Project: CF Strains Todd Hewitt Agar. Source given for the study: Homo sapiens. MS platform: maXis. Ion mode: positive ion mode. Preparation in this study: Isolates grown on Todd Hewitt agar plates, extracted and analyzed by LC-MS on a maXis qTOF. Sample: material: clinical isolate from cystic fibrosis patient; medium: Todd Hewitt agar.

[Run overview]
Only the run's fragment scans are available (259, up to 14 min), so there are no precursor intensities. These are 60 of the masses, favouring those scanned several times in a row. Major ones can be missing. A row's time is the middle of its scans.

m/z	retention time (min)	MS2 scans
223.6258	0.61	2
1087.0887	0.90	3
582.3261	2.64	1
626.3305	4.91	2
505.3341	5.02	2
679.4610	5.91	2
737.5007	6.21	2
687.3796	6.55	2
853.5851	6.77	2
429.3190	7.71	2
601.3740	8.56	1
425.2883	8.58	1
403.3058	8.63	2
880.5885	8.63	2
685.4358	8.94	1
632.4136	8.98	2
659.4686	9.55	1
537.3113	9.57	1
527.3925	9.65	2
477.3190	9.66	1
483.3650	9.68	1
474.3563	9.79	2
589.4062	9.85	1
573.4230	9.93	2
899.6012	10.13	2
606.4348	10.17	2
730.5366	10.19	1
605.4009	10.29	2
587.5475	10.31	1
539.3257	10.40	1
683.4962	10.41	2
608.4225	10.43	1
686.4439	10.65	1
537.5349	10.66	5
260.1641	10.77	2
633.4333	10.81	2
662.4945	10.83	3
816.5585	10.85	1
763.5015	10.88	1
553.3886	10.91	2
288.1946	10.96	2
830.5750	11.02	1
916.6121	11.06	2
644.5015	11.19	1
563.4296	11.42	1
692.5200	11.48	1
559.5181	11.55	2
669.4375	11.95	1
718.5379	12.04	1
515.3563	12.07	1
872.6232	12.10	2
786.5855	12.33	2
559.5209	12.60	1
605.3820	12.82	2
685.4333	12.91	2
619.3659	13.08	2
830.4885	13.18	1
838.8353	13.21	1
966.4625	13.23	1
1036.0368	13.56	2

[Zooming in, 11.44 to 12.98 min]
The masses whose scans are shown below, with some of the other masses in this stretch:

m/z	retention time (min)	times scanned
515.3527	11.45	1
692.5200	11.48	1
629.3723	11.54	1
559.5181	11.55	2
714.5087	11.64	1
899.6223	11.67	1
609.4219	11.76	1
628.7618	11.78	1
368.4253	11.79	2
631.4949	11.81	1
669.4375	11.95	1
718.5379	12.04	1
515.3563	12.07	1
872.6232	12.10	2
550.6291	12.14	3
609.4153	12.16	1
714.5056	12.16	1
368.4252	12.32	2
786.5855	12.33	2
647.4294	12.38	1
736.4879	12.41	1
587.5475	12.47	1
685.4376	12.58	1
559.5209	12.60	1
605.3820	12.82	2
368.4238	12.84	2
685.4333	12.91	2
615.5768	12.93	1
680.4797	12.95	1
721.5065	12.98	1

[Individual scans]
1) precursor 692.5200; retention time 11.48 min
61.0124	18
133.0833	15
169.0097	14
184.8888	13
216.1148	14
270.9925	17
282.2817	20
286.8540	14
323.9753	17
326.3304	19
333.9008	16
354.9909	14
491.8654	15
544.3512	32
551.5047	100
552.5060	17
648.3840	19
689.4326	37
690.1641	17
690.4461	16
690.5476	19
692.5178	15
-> Fragments are those of a phosphatidylethanolamine. Mass fits PE 32:0, C37H74NO8P, as [M+H]+.
Peaks: 551.5047 C35H67O4+; 692.5178 C37H75NO8P+ (precursor)

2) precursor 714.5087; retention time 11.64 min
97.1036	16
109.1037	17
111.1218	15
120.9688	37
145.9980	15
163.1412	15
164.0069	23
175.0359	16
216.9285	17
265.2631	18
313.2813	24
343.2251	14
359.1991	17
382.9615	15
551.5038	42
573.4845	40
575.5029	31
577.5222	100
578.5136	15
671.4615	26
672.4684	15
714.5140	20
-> Precursor loses C2H8NO4P to 573.4845. No formula scored well. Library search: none.

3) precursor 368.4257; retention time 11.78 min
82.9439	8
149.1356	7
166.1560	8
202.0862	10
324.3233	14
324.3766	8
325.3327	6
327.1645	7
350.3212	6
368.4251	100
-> Tentative composition C25H54N+.

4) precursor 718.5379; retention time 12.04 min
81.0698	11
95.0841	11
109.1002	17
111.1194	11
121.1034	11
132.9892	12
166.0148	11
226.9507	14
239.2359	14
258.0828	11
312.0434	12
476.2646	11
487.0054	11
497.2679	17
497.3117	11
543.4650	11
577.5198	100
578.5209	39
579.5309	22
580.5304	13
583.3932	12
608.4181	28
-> Lipid: PE 34:1 (C39H76NO8P, [M+H]+).
Peaks: 81.0698 C6H9+; 95.0841 C7H11+; 109.1002 C8H13+; 239.2359 C16H31O+; 577.5198 C37H69O4+; 579.5309 C37H71O4+; 580.5304 C36H70NO4+

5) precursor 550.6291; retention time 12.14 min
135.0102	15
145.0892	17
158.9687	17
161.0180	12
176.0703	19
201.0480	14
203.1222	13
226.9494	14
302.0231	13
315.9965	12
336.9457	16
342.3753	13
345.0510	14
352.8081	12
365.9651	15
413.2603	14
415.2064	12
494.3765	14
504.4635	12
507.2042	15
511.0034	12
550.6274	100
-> Tentative composition C38H80N+. Much of the strong signal is not assigned to this ion.

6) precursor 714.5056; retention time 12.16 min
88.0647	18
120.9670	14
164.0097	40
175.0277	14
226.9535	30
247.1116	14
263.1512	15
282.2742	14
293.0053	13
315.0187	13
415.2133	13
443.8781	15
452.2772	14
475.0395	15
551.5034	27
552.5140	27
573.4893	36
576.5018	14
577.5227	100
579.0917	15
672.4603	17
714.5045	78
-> Tentative composition C39H73NO8P+. This spectrum alone may not be enough to confirm it.

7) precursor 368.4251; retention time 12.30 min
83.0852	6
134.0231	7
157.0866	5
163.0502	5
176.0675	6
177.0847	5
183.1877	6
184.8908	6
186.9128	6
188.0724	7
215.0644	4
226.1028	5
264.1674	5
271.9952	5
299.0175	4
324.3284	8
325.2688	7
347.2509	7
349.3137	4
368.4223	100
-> Tentative composition C25H54N+. A better scan would help confirm this.

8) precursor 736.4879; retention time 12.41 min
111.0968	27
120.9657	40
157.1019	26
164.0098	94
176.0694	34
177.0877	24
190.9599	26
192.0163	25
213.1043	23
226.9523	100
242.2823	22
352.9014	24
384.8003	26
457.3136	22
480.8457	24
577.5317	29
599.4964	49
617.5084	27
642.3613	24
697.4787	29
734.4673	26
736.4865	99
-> Tentative composition C39H72NNaO8P+.
Peaks: 157.1019 C12H13+; 176.0694 C10H10NO2+; 177.0877 C9H14NaO2+; 242.2823 C16H36N+; 599.4964 C37H68NaO4+; 617.5084 C37H70NaO5+; 736.4865 C39H72NNaO8P+ (precursor)

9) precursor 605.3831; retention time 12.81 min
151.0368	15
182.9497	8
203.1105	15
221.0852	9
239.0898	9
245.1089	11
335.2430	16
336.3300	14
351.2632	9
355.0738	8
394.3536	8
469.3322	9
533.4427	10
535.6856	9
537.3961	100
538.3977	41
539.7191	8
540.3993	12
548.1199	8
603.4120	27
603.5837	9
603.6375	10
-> Tentative composition C38H53O6+.

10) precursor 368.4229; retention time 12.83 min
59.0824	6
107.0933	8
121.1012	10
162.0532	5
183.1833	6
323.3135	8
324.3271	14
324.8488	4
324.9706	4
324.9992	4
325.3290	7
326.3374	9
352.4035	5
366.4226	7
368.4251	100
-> Tentative composition C25H54N+. A better scan would help confirm this.

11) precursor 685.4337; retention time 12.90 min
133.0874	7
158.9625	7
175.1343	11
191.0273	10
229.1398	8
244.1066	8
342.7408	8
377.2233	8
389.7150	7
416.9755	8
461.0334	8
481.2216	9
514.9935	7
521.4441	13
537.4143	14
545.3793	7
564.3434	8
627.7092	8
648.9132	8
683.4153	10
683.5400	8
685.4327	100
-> Composition C42H63NaO4P+; not identified further. Another ion of the same compound would help confirm this.

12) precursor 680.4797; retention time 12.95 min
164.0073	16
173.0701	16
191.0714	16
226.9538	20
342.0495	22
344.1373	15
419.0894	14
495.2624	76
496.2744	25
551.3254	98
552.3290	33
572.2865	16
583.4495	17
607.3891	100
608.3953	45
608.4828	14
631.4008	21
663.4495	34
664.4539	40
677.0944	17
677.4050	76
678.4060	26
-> Tentatively Tris(2,4-di-tert-butylphenyl)phosphate, CC(C)(C)c1ccc(OP(=O)(Oc2ccc(C(C)(C)C)cc2C(C)(C)C)Oc2ccc(C(C)(C)C)cc2C(C)(C)C)c(C(C)(C)C)c1 (C42H63O4P, [M+NH4]+).

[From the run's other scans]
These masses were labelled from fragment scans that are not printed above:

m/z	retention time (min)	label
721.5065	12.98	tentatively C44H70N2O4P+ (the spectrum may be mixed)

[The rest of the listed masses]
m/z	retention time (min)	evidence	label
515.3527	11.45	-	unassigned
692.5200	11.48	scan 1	PE 32:0, C37H74NO8P [M+H]+
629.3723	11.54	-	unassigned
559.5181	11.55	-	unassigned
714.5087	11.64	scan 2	unassigned
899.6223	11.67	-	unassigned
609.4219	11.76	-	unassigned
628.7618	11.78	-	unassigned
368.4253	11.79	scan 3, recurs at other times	tentatively C25H54N+ (perhaps background, or a peak's tail)
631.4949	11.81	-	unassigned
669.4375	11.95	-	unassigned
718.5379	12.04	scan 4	PE 34:1, C39H76NO8P [M+H]+
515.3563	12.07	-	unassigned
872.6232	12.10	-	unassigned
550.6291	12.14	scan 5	tentatively C38H80N+ (the spectrum may be mixed)
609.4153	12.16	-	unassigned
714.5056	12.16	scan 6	tentatively C39H73NO8P+
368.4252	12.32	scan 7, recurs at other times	tentatively C25H54N+ (perhaps background, or a peak's tail)
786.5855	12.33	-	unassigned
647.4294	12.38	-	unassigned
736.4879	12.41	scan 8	tentatively C39H72NNaO8P+
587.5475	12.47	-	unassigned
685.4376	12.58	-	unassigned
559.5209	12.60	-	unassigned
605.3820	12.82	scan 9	tentatively C38H53O6+
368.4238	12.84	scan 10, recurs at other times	tentatively C25H54N+ (perhaps background, or a peak's tail)
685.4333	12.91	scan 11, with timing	probably [M+Na]+ of the molecule that gives 680.4797 (tentatively Tris(2,4-di-tert-butylphenyl)phosphate), usually a lab contaminant
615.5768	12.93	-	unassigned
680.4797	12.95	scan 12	tentatively Tris(2,4-di-tert-butylphenyl)phosphate, C42H63O4P [M+NH4]+, usually a lab contaminant

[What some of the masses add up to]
- At 12.95 min, 2 masses probably come from one molecule, tentatively Tris(2,4-di-tert-butylphenyl)phosphate (C42H63O4P), usually a lab contaminant: 680.4797 [M+NH4]+ and 685.4333 [M+Na]+.